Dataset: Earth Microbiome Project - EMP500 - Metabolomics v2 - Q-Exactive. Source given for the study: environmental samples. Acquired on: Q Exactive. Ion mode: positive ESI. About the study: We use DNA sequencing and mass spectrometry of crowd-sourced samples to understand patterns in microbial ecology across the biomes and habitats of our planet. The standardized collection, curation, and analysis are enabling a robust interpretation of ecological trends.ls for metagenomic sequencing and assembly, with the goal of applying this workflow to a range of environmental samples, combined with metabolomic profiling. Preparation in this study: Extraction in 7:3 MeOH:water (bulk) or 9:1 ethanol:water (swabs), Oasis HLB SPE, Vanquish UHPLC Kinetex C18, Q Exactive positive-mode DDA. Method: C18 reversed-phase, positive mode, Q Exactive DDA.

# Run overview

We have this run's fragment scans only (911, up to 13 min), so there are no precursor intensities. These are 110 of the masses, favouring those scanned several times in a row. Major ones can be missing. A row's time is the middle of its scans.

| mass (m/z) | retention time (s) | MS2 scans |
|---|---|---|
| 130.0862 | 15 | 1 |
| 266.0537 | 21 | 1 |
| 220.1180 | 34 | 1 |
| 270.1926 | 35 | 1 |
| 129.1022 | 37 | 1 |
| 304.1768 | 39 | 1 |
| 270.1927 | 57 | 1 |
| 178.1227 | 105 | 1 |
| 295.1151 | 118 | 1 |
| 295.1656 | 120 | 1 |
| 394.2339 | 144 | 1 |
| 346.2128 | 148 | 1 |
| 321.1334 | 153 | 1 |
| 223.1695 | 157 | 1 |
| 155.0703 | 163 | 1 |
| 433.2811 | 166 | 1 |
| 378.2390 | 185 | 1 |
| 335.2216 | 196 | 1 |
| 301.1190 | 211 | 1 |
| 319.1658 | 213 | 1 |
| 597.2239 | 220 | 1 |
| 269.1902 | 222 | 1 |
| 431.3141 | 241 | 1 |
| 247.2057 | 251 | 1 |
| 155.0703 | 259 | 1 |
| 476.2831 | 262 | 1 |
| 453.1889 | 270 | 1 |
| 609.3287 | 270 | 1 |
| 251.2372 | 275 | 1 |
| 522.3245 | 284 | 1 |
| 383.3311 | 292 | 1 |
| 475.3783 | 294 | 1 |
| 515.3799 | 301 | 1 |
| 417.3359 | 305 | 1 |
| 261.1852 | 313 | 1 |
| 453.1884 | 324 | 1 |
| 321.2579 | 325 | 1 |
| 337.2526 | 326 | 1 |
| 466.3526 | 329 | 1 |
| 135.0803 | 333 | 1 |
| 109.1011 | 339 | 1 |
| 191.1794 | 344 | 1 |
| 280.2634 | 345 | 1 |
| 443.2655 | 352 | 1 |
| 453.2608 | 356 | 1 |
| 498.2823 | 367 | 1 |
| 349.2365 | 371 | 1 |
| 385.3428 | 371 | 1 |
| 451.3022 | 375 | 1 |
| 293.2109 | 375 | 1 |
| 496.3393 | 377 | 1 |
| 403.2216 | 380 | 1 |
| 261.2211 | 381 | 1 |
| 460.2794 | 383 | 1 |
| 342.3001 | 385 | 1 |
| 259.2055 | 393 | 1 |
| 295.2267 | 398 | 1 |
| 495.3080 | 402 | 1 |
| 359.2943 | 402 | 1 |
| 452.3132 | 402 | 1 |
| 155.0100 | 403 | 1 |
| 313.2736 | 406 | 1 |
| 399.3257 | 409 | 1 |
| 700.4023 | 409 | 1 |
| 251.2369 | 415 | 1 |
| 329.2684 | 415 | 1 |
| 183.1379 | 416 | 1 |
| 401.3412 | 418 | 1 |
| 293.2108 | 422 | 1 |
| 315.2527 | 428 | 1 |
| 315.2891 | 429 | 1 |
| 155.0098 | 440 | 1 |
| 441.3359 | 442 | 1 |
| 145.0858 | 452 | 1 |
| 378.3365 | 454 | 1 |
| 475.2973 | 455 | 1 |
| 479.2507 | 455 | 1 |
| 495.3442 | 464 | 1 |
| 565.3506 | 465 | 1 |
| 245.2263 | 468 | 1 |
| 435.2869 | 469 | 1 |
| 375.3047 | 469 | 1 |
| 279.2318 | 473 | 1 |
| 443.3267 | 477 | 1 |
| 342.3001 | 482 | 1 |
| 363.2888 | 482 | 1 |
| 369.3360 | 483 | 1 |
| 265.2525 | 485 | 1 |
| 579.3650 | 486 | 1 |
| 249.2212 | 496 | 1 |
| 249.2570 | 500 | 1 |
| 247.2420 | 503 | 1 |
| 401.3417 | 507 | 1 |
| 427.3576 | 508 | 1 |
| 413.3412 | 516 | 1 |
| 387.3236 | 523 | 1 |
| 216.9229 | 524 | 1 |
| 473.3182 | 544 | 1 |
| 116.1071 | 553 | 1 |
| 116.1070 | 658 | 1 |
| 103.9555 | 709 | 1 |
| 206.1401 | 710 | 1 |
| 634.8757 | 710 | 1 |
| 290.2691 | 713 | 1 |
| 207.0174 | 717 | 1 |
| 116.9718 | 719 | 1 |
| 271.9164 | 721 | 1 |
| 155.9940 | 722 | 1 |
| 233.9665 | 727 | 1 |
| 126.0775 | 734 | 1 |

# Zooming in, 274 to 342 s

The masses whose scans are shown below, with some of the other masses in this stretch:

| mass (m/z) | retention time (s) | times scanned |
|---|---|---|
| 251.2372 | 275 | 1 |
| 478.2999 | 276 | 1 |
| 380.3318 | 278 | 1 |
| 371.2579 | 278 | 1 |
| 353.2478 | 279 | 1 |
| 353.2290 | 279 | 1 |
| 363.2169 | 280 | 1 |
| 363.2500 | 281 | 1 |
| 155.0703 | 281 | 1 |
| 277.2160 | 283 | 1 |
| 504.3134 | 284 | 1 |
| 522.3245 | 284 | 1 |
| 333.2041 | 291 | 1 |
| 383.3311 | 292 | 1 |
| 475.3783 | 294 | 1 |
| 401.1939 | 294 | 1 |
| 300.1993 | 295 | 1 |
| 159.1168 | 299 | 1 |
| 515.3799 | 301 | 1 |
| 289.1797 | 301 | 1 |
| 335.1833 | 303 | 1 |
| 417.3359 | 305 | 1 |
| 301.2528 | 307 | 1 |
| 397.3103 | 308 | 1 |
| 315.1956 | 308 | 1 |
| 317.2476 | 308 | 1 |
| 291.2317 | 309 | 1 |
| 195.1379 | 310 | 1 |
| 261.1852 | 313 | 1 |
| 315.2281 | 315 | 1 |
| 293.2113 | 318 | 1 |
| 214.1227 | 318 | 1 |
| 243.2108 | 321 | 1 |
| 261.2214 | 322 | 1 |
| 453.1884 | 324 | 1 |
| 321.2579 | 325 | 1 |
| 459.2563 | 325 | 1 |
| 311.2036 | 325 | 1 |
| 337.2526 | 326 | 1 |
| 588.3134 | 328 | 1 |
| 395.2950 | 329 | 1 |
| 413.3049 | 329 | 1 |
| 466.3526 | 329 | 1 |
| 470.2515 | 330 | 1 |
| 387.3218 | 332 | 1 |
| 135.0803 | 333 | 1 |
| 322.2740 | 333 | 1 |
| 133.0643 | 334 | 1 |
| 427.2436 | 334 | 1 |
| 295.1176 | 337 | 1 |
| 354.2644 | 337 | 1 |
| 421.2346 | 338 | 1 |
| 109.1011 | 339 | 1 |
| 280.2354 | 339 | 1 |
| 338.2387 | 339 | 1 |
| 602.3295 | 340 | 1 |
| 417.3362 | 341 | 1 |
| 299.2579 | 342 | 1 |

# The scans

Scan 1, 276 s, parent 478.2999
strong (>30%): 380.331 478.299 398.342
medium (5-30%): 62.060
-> Best ion formula, uncertain: C27H44NO4S+. This scan alone may not settle the call. Confidence 0.84.

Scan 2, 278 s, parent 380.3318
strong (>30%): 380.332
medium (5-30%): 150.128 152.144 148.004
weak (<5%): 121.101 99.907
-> Ranked ion formulas (unconfirmed): C27H42N+ 0.66. Under C27H42N+: assigned ions: 152.144 C10H18N+, 150.128 C10H16N+, 121.101 C9H13+.

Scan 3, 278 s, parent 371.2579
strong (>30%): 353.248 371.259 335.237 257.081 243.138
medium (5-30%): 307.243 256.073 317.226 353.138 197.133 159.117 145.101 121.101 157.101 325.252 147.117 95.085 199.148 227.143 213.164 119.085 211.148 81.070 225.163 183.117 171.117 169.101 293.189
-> [M+H-2H2O]+ of C24H38O5; a weak lead is 3-alpha-7-beta-12-keto, CC(CCC(=O)O)C1CCC2C3C(O)CC4CC(O)CCC4(C)C3CC(=O)C12C or something close to it. Confidence 0.64. Class: Steroids and steroid derivatives.
Possible structures (probability):
- 3-alpha-7-beta-12-keto, CC(CCC(=O)O)C1CCC2C3C(O)CC4CC(O)CCC4(C)C3CC(=O)C12C as [M+H-2H2O]+: 0.33
- 9(11),(5beta)-Cholenic acid-3alpha-ol-12-one, CC(CCC(=O)O)C1CCC2C3CCC4CC(O)CCC4(C)C3=CC(=O)C12C as [M+H-H2O]+: 0.07
- CC(CCC(=O)O)C1CCC2C3CCC4CC(O)CCC4(C)C3C(O)C(=O)C12C as [M+H-2H2O]+: 0.06
- something else: 0.54

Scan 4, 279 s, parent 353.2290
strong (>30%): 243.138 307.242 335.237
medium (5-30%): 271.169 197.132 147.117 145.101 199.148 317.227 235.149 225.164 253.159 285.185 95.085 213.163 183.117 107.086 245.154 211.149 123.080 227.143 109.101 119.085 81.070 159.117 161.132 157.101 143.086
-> Fragments with one fitting formula: 147.117 C11H15+, 145.101 C11H13+, 123.080 C8H11O+, 107.086 C8H11+, 95.085 C7H11+.

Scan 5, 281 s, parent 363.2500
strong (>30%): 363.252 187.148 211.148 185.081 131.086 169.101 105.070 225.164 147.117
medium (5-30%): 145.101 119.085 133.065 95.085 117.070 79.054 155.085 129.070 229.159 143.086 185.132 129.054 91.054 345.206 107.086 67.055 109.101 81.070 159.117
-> Fragments with one fitting formula: 147.117 C11H15+, 145.101 C11H13+, 131.086 C10H11+, 119.085 C9H11+, 105.070 C8H9+.

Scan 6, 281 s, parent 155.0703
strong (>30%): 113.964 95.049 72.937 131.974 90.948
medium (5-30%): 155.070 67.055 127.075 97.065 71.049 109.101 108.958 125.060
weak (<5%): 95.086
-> Ion formula C8H11O3+; adduct and structure open. Much of the strong signal is not assigned to this ion.

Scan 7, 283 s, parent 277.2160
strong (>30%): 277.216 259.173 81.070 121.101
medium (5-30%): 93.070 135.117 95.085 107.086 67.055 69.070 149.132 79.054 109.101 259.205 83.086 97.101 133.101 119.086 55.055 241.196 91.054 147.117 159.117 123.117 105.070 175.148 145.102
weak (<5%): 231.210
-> Ion formula C18H29O2+; adduct and structure open. Confidence 1.00. Class: Fatty Acyls.

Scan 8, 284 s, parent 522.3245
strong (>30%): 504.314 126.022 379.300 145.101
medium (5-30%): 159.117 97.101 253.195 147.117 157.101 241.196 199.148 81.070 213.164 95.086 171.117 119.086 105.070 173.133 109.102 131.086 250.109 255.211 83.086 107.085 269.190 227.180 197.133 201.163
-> Peaks explained: 504.314 C29H46NO4S+, 379.300 C27H39O+, 145.101 C11H13+, 126.022 C2H8NO3S+. Ion formula C29H48NO5S+; adduct and structure open. Confidence 0.97. Class: Steroids and steroid derivatives.

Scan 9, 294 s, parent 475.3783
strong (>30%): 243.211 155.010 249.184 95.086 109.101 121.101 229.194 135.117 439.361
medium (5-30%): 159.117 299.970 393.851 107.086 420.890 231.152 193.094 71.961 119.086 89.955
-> Best ion formula, uncertain: C30H51O4+. Confidence 0.83.
Possible structures for C30H50O4 [M+H]+ (probability):
- Bryodulcosigenin, CC(CCC(O)C(C)(C)O)C1CCC2(C)C3CC=C4C(CCC(O)C4(C)C)C3(C)C(=O)CC12C: 0.29
- Sapelin a, CC(C)(O)C1OCC(C2CCC3(C)C4=CCC5C(C)(C)C(O)CCC5(C)C4CCC23C)CC1O: 0.06
- something else: 0.65

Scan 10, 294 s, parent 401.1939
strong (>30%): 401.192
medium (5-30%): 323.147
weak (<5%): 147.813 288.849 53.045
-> Best ion formula, uncertain: C21H30NaO6+.

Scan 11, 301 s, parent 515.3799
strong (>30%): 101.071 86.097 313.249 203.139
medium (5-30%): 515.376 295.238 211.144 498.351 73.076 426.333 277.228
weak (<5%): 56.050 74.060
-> C26H51N4O6+; most likely C26H50N4O6 as [M+H]+. No structure assigned. Confidence 1.00. Class: Polypeptides.
Possible structures for C26H50N4O6 [M+H]+ (probability):
- CCCCCCCCCCC(O)CC(=O)NC(CCN)C(=O)NC(CC(C)C)C(=O)NC(C)C(=O)O (in silico): 0.07
- CCCCCCCCCCC(O)CC(=O)NC(CCN)C(=O)NC(C(=O)NC(C)C(=O)O)C(C)CC (in silico): 0.05
- something else: 0.88

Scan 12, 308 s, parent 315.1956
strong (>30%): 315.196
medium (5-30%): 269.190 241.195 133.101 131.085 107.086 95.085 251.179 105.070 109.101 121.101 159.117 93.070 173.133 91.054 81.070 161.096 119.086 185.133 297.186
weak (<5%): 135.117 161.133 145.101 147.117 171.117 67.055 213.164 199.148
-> Level 3: related to the [M+H-H2O]+ ion of a known compound, C=C1CCC2C(C)(C(=O)O)CCCC2(C)C1CCC(=CCO)CO, with -H4 (-4.0313 Da). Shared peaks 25, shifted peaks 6. That gives C20H27O3+. The scaffold is a hypothesis.

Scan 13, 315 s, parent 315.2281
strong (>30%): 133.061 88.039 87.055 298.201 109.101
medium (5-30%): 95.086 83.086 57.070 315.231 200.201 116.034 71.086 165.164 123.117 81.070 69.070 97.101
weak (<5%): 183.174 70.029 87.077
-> C16H31N2O4+; most likely C16H30N2O4 as [M+H]+. No structure assigned. Confidence 0.99. Class: Carboxylic acids and derivatives.

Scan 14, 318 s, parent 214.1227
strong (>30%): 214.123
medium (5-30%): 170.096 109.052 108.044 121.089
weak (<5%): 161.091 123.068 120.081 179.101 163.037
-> C14H16NO+; most likely C14H15NO as [M+H]+. No structure assigned. Confidence 0.99. Class: Benzene and substituted derivatives.
Possible structures for C14H15NO [M+H]+ (probability):
- 4-(2,6-dimethylanilino)phenol, Cc1cccc(C)c1Nc1ccc(O)cc1: 0.24
- 4-(3,5-dimethylanilino)phenol, Cc1cc(C)cc(Nc2ccc(O)cc2)c1: 0.05
- Cc1cccc(Nc2ccccc2O)c1C (in silico): 0.03
- 4-(2,3-dimethylanilino)phenol, Cc1cccc(Nc2ccc(O)cc2)c1C (in silico): 0.03
- something else: 0.65

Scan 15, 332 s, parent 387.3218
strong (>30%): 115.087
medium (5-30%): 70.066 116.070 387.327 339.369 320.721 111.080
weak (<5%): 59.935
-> Peaks explained: 116.070 C5H10NO2+, 115.087 C5H11N2O+, 111.080 C7H11O+, 70.066 C4H8N+. [M+H]+ of C21H42N2O4; a weak lead is 3-hydroxyhexadecanoyl ornithine, CCCCCCCCCCCCCC(O)CC(=O)NC(CCCN)C(=O)O or something close to it. Confidence 0.55. Class: Carboxylic acids and derivatives.

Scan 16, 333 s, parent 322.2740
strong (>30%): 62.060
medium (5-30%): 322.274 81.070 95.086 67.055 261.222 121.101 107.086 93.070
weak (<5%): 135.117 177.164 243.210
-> Tentatively the lipid NAE 18:3 (C20H35NO2, [M+H]+). Confidence 0.97.

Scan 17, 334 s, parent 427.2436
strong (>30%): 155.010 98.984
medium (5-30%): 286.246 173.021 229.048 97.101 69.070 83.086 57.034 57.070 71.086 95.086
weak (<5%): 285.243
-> Fragments with one fitting formula: 97.101 C7H13+, 83.086 C6H11+, 69.070 C5H9+, 57.070 C4H9+, 57.034 C3H5O+.

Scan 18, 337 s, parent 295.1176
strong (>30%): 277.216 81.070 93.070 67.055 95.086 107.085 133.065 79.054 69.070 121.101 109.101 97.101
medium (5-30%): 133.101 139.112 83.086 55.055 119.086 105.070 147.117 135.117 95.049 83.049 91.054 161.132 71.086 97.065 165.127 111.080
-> Best ion formula, uncertain: C15H19O6+. Confidence 0.50.

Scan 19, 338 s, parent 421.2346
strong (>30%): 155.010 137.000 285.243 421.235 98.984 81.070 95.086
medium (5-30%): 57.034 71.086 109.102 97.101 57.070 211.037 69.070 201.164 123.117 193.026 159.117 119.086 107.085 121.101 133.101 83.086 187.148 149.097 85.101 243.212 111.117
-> Fragments: 285.243 C17H33O3+, 155.010 C3H8O5P+, 137.000 C3H6O4P+, 98.984 H4O4P+, 95.086 C7H11+, 81.070 C6H9+. Likely the lipid LPG 14:0 (C20H41O9P, [M+H-2H2O]+). Confidence 0.72.

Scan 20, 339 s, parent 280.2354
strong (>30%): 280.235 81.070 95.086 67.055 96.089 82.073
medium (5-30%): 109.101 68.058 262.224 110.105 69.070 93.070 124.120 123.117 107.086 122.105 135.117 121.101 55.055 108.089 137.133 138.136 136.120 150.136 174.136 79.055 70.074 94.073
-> Ion formula C18H31O2+; adduct and structure open. Confidence 0.98. Class: Fatty Acyls. The selected precursor is its M+1 isotope peak.

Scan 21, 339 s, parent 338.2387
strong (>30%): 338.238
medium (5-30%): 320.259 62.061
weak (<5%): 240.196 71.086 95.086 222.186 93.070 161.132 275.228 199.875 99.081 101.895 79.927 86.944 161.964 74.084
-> Fragments with one fitting formula: 95.086 C7H11+, 93.070 C7H9+, 71.086 C5H11+.

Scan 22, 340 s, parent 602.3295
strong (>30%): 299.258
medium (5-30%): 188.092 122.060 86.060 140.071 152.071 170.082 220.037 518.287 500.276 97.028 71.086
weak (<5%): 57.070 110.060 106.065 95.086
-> Ranked ion formulas (unconfirmed): C31H49NNaO9+ 0.13. Fragments with one fitting formula: 152.071 C8H10NO2+, 140.071 C7H10NO2+, 122.060 C7H8NO+, 97.028 C5H5O2+, 86.060 C4H8NO+.

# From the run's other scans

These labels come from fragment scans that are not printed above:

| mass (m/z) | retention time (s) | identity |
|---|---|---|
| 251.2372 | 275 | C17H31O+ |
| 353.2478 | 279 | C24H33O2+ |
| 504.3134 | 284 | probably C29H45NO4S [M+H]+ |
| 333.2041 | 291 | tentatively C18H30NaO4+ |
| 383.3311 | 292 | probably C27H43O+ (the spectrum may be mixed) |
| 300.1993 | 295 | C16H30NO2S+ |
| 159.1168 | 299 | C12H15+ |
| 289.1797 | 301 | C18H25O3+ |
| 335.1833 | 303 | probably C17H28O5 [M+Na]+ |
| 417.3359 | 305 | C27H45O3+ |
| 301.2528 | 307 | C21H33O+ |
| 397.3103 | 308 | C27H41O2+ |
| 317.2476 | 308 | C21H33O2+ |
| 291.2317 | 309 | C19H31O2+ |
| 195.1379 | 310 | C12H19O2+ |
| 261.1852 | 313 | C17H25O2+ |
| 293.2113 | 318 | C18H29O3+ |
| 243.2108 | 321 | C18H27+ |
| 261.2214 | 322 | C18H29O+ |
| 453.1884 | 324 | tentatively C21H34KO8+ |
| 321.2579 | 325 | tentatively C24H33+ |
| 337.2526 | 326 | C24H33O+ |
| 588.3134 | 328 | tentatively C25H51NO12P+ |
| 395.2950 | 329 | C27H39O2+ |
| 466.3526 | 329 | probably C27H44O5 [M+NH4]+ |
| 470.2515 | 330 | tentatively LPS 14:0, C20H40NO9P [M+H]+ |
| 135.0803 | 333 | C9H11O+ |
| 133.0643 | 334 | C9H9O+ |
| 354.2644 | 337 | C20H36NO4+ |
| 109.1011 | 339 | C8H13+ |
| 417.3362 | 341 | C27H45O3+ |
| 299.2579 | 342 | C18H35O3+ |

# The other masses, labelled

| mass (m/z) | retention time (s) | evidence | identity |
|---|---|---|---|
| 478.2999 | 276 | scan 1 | tentatively C27H44NO4S+ |
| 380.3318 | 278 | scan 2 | unknown |
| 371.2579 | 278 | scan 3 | tentatively 3-alpha-7-beta-12-keto or an isomer, C24H38O5 [M+H-2H2O]+ |
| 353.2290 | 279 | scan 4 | unknown |
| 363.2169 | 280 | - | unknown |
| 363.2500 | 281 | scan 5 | unknown |
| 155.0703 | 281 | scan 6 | probably C8H11O3+ (the spectrum may be mixed) |
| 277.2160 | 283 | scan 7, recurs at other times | C18H29O2+ (perhaps background, or a peak's tail) |
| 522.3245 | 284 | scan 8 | C29H48NO5S+ |
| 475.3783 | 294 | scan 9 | tentatively C30H51O4+ |
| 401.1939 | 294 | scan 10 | tentatively C21H30NaO6+ |
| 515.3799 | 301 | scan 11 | probably C26H50N4O6 [M+H]+ |
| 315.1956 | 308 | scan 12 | C20H27O3+ |
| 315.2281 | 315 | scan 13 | probably C16H30N2O4 [M+H]+ |
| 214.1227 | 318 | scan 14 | probably C14H15NO [M+H]+ |
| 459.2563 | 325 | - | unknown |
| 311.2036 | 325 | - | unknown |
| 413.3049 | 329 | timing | probably [M+H-2H2O]+ of the molecule that gives 466.3526 (C27H44O5) |
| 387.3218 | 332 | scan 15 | tentatively 3-hydroxyhexadecanoyl ornithine or an isomer, C21H42N2O4 [M+H]+ |
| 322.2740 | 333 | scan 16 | tentatively NAE 18:3, C20H35NO2 [M+H]+ |
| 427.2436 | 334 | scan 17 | unknown |
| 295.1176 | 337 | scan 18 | tentatively C15H19O6+ |
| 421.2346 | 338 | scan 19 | likely LPG 14:0, C20H41O9P [M+H-2H2O]+ |
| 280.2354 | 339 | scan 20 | perhaps an isotope peak of C18H31O2+ |
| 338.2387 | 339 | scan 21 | unknown |
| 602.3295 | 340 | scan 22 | unknown |

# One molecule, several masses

- At 329 s, 2 masses probably come from one molecule, C27H44O5: 466.3526 [M+NH4]+ and 413.3049 [M+H-2H2O]+.